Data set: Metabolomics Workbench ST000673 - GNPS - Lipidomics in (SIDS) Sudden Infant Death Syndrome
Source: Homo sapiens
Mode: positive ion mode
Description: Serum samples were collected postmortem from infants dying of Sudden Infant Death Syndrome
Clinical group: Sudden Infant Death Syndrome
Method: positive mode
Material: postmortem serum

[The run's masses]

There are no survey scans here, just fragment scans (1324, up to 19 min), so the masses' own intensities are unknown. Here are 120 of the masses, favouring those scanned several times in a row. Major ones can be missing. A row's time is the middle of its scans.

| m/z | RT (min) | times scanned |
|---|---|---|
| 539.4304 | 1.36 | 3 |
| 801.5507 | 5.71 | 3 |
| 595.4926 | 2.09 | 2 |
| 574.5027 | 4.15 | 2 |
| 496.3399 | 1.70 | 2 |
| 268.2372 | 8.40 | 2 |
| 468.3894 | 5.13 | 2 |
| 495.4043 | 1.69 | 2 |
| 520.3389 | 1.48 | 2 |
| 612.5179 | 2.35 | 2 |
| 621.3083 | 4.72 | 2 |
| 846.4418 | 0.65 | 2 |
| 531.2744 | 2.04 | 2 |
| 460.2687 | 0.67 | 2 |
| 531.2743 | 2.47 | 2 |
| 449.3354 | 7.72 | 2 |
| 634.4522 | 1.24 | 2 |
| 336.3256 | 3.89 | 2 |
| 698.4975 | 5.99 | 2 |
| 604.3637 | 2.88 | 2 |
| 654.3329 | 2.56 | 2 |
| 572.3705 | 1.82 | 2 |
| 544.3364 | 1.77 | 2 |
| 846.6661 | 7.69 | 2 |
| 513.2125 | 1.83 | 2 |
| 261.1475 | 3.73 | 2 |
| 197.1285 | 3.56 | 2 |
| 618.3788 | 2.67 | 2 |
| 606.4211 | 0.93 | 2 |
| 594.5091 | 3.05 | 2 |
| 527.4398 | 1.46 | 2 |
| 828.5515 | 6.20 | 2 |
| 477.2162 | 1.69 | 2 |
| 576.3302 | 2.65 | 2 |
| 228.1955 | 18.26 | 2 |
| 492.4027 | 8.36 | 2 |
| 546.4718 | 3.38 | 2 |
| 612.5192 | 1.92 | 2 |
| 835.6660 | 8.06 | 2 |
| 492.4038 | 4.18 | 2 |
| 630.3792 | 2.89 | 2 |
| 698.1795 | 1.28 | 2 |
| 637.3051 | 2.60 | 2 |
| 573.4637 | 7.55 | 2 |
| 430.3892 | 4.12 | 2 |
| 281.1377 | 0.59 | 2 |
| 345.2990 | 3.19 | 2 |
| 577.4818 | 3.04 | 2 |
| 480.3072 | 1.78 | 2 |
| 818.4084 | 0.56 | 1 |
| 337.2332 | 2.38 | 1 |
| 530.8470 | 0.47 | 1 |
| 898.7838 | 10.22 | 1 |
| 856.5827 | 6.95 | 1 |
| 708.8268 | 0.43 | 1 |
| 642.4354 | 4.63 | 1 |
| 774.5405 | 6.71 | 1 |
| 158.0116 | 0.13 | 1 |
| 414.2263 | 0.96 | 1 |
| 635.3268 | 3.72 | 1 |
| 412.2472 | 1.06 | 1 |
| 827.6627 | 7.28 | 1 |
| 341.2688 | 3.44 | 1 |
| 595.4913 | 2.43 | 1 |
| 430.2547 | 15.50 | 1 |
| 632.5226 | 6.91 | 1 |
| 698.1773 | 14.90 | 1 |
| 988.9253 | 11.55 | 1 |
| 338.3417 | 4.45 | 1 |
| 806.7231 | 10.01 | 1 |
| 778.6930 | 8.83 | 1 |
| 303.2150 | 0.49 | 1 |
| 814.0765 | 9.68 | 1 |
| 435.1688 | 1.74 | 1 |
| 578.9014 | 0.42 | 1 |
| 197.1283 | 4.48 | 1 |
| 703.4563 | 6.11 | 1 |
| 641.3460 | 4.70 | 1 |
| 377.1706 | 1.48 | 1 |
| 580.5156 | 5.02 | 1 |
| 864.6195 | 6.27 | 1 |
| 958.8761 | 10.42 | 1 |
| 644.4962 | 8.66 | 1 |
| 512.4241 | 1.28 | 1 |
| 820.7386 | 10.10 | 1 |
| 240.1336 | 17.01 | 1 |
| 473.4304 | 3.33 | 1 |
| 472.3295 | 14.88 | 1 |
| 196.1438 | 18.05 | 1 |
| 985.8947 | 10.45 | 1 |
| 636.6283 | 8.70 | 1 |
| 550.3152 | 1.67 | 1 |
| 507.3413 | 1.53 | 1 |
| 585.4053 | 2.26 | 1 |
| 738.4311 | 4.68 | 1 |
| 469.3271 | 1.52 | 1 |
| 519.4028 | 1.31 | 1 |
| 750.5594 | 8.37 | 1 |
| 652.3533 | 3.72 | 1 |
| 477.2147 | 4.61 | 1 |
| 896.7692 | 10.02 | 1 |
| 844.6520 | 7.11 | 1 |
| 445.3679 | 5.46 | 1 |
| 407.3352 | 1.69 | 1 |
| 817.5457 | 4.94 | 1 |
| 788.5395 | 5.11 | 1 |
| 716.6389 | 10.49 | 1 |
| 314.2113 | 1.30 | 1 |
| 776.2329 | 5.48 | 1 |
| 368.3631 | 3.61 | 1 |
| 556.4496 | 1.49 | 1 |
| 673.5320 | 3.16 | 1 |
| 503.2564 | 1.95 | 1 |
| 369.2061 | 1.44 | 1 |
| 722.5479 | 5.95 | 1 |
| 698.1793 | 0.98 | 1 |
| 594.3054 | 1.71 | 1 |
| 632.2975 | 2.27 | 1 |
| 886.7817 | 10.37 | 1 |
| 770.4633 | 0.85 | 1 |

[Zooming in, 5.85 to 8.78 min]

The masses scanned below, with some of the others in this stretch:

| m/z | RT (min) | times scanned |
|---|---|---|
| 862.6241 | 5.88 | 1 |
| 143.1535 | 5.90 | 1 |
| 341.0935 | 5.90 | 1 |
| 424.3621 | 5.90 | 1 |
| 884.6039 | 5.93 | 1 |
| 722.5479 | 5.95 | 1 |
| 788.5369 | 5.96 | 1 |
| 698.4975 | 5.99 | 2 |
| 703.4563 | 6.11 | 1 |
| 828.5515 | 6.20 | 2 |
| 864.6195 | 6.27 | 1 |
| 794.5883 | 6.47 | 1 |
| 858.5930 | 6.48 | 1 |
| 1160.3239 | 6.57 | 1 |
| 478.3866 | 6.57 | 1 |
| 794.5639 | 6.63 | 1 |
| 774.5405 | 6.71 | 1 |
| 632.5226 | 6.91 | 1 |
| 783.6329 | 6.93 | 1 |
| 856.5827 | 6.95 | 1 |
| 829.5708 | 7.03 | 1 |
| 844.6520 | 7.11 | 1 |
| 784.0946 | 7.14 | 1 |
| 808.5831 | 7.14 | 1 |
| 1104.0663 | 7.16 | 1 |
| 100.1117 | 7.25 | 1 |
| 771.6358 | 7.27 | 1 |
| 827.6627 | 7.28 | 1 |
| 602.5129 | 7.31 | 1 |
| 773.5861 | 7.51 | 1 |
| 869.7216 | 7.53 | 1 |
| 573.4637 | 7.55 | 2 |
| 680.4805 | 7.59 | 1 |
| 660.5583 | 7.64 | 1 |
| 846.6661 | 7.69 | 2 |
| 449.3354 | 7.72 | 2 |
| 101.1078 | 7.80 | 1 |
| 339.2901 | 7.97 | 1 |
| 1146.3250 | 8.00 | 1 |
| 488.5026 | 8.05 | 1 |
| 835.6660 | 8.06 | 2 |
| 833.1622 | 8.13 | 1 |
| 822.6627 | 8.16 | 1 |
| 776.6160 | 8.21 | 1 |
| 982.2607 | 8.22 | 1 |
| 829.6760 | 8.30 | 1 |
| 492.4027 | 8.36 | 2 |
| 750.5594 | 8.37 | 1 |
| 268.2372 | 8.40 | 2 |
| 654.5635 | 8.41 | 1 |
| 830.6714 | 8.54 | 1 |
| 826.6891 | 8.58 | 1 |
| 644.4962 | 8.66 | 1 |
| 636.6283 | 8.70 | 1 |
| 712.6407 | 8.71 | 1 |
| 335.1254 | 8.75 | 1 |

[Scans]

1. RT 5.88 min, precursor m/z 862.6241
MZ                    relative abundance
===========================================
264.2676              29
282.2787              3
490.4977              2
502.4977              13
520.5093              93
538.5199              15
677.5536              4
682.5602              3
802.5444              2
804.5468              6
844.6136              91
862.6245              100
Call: C46H87NO13, seen as [M+H]+: Hex2Cer 18:1;O2/16:0. Compound class: dihexosylceramide.
Assigned peaks:
862.6245 C46H88NO13+ precursor
804.5468 C42H78NO13+
682.5602 C40H76NO7+
538.5199 C34H68NO3+
520.5093 C34H66NO2+
502.4977 C34H64NO+
490.4977 C33H64NO+
282.2787 C18H36NO+
264.2676 C18H34N+

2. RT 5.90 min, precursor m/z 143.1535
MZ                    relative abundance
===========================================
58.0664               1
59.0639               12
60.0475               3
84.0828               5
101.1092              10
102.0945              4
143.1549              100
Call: Tentative composition C8H19N2+. The call may need more than this one scan.

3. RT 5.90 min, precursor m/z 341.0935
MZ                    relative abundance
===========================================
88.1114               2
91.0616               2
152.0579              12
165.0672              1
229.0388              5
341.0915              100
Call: C19H18O4P+; most likely C19H17O4P as [M+H]+. No structure assigned.

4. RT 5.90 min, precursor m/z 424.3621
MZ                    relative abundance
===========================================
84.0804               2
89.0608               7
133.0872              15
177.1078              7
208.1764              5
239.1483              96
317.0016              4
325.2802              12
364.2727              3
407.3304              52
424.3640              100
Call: Tentative composition C22H50NO6+. The call may need more than this one scan.
Candidates for C22H46O6 [M+NH4]+, with the chance of each:
Laureth-5, CCCCCCCCCCCCOCCOCCOCCOCCOCCO 0.13
CCCCCCCCCCC(C)OCCOCCOCCOCCOCCO 0.11
CCCCCCCCCC(CC)OCCOCCOCCOCCOCCO 0.05
other 0.71
Assigned peaks:
424.3640 C22H50NO6+ precursor
239.1483 C10H23O6+

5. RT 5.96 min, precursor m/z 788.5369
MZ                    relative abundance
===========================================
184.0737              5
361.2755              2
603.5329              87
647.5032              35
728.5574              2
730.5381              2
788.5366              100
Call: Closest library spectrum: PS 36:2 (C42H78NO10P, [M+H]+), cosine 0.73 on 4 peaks; too weak to name it.

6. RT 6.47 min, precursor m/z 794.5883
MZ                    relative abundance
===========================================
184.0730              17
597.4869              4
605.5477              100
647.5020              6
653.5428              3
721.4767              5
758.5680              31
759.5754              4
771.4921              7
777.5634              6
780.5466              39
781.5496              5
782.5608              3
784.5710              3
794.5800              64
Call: Precursor ion composition C42H85NO10P+; no structure assigned.
Assigned peaks:
777.5634 C42H82O10P+
758.5680 C42H81NO8P+
647.5020 C36H72O7P+
605.5477 C39H73O4+
184.0730 C5H15NO4P+

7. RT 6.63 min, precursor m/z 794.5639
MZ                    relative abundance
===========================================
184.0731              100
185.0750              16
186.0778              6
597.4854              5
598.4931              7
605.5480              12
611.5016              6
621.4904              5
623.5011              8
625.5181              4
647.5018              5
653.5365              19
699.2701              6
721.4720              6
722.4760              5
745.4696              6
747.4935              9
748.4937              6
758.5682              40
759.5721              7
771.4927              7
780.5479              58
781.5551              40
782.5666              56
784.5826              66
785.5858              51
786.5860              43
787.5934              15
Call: Formula only (level 4): ion C45H81NO8P+; adduct uncertain.
Assigned peaks:
722.4760 C40H69NO8P+
605.5480 C39H73O4+
598.4931 C35H69NO4P+
184.0731 C5H15NO4P+

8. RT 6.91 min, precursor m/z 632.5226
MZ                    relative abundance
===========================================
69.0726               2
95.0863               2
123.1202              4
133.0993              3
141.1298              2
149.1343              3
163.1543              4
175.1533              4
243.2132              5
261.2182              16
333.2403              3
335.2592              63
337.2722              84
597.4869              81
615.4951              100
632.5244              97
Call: C39H70NO5+; most likely C39H66O5 as [M+NH4]+. No structure assigned. Likely class: Glycerolipids.
Assigned peaks:
632.5244 C39H70NO5+ precursor
615.4951 C39H67O5+
597.4869 C39H65O4+
337.2722 C21H37O3+
335.2592 C21H35O3+

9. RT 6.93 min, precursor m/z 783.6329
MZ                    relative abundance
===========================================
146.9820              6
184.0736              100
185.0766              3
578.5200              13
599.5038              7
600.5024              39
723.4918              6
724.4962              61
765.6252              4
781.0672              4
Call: C45H88N2O6P+; most likely C45H87N2O6P as [M+H]+. No structure assigned. Likely class: Sphingolipids.
Assigned peaks:
184.0736 C5H15NO4P+

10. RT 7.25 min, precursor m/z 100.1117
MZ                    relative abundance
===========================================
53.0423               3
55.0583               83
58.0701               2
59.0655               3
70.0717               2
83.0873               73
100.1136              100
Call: Tentative composition C6H14N+. This scan alone may not settle the call.

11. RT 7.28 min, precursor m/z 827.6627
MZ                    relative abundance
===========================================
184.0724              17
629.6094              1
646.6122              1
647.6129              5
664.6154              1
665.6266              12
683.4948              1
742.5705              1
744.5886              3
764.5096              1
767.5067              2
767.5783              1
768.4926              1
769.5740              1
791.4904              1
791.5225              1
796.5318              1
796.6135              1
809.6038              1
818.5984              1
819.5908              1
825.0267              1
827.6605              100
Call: Tentative composition C47H92N2O7P+.
Assigned peaks:
827.6605 C47H92N2O7P+ precursor
744.5886 C42H83NO7P+
742.5705 C42H81NO7P+
665.6266 C46H81O2+
646.6122 C42H80NO3+
184.0724 C5H15NO4P+

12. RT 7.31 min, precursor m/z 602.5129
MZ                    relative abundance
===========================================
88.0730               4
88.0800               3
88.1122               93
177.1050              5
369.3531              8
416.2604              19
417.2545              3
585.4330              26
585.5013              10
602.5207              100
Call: Tentative formulas, best first: C38H68NO4+, score 0.17. Small ions: 88.1122 C5H14N+.

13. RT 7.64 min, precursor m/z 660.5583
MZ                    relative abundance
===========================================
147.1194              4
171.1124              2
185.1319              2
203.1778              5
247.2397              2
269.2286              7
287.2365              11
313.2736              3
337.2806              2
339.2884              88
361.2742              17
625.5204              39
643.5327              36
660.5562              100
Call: The fragments point to diacylglycerol: DG 18:1_20:4, C41H70O5, [M+NH4]+.
Assigned peaks:
660.5562 C41H74NO5+ precursor
643.5327 C41H71O5+
625.5204 C41H69O4+
361.2742 C23H37O3+
339.2884 C21H39O3+
287.2365 C20H31O+

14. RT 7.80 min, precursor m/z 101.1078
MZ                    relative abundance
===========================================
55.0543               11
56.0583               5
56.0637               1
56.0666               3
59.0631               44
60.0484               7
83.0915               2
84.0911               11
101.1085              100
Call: Tentative composition C5H13N2+. Possibly formed in the source.

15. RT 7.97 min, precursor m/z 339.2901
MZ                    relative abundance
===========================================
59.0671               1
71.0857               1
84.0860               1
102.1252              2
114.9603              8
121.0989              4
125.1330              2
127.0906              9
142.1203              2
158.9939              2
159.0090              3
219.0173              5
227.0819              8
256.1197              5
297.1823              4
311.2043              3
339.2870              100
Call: Small ions: 125.1330 C9H17+, 71.0857 C5H11+.

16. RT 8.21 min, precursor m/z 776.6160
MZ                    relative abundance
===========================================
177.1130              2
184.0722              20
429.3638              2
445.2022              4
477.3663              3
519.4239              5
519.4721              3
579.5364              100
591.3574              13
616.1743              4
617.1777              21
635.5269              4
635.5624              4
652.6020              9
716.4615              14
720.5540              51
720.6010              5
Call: C43H87NO8P+; most likely C43H86NO8P as [M+H]+. No structure assigned. Likely class: Glycerophospholipids.
Candidates for C43H86NO8P [M+H]+, with the chance of each:
CCCCCCCCCCCCCCCCCC(=O)OC(COC(=O)CCCCCCCCCCCCCCC)COP(=O)(O)OCCNC(C)(C)C (in silico) 0.13
CCCCCCCCCCCCCCCCCC(=O)OCC(COP(=O)(O)OCCNC(C)(C)C)OC(=O)CCCCCCCCCCCCCCC (in silico) 0.05
other 0.82
Assigned peaks:
720.5540 C39H79NO8P+
579.5364 C37H71O4+

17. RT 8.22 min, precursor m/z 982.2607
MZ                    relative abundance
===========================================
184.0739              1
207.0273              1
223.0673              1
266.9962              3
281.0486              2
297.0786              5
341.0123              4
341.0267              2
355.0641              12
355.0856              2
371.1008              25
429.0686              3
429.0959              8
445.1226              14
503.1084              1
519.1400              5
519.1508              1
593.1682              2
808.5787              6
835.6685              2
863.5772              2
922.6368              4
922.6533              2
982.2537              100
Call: Likely siloxane background ion.

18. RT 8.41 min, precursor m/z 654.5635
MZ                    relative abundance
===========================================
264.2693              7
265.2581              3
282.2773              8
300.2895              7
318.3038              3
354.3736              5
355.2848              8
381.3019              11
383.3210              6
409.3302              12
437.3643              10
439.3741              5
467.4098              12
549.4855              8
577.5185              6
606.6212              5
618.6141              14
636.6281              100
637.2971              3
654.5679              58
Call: Tentative composition C39H76NO6+.

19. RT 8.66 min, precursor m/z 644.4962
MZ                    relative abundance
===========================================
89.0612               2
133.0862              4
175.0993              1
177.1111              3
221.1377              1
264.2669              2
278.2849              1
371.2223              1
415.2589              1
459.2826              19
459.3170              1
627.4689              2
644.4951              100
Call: Tentatively CCCCCCCCCCCCOCCOCCOCCOCCOCCOCCOCCOCCOCCOCCO or a related isomer (C32H66O11, [M+NH4]+). Likely class: Organooxygen compounds.
Candidates for C32H66O11 [M+NH4]+, with the chance of each:
CCCCCCCCCCCCOCCOCCOCCOCCOCCOCCOCCOCCOCCOCCO 0.19
CCCCCCCCCCC(C)OCCOCCOCCOCCOCCOCCOCCOCCOCCOCCO (in silico) 0.03
other 0.78
Assigned peaks:
644.4951 C32H70NO11+ precursor
627.4689 C32H67O11+
459.2826 C20H43O11+
278.2849 C19H36N+
221.1377 C10H21O5+
133.0862 C6H13O3+

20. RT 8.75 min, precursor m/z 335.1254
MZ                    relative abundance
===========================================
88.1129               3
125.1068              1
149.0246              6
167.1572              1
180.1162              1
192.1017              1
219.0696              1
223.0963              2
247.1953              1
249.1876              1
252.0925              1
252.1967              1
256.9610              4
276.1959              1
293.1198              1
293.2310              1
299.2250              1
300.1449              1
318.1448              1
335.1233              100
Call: Composition C19H20NaO4+; not identified further. This ion alone may not settle the call.

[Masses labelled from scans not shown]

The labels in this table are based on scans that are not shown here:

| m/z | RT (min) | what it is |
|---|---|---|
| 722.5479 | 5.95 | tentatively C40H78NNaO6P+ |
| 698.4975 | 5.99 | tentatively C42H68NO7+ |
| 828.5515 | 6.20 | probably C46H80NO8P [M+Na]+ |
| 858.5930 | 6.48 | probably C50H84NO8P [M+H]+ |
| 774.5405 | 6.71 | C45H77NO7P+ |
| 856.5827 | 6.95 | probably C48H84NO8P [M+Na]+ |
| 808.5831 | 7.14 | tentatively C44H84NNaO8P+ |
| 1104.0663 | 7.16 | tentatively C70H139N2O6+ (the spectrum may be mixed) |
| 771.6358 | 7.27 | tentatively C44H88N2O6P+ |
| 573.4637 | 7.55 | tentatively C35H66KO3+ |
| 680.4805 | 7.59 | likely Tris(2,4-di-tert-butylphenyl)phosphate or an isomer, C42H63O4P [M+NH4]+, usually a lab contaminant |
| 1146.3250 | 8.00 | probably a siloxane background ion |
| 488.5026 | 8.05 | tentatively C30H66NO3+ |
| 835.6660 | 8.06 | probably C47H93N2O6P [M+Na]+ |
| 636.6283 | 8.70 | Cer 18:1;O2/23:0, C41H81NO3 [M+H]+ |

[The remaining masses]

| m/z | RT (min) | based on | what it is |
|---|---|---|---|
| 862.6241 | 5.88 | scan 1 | putatively Hex2Cer 18:1;O2/16:0, C46H87NO13 [M+H]+ |
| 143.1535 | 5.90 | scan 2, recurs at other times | tentatively C8H19N2+ (perhaps background, or a peak's tail) |
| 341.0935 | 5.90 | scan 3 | probably C19H17O4P [M+H]+ |
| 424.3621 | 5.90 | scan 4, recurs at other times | tentatively C22H50NO6+ (perhaps background, or a peak's tail) |
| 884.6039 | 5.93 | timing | probably [M+Na]+ of the molecule that gives 862.6241 (putatively Hex2Cer 18:1;O2/16:0) |
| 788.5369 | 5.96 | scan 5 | unlabelled |
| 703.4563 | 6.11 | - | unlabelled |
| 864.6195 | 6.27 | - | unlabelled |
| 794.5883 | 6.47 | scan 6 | C42H85NO10P+ |
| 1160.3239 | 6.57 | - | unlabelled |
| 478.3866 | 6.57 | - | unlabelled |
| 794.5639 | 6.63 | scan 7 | C45H81NO8P+ |
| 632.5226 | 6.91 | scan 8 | probably C39H66O5 [M+NH4]+ |
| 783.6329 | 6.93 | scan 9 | probably C45H87N2O6P [M+H]+ |
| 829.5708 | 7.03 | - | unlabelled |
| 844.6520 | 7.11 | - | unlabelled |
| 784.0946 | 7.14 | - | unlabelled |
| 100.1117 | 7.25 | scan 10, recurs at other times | tentatively C6H14N+ (perhaps background, or a peak's tail) |
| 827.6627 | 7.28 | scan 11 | tentatively C47H92N2O7P+ |
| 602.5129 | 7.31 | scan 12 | unlabelled |
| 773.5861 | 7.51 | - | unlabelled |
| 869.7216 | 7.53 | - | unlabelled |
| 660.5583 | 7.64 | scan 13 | DG 18:1_20:4, C41H70O5 [M+NH4]+ |
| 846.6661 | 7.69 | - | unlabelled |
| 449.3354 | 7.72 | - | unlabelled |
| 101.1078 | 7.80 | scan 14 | tentatively C5H13N2+ |
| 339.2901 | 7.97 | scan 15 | unlabelled |
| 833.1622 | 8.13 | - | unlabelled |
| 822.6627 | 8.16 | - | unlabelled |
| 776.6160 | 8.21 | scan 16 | probably C43H86NO8P [M+H]+ |
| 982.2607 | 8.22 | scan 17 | probably a siloxane background ion |
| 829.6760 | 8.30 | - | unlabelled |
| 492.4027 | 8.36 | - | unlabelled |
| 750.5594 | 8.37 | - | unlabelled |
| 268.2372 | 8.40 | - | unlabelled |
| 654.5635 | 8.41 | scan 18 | tentatively C39H76NO6+ |
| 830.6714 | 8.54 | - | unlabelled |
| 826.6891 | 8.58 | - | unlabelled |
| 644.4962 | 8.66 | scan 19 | tentatively CCCCCCCCCCCCOCCOCCOCCOCCOCCOCCOCCOCCOCCOCCO or an isomer, C32H66O11 [M+NH4]+, usually a lab contaminant |
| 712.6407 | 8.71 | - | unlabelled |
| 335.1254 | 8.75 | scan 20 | probably C19H20NaO4+ |

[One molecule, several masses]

- At 5.88 min, 2 masses probably come from one molecule, putatively Hex2Cer 18:1;O2/16:0 (C46H87NO13): 862.6241 [M+H]+ and 884.6039 [M+Na]+.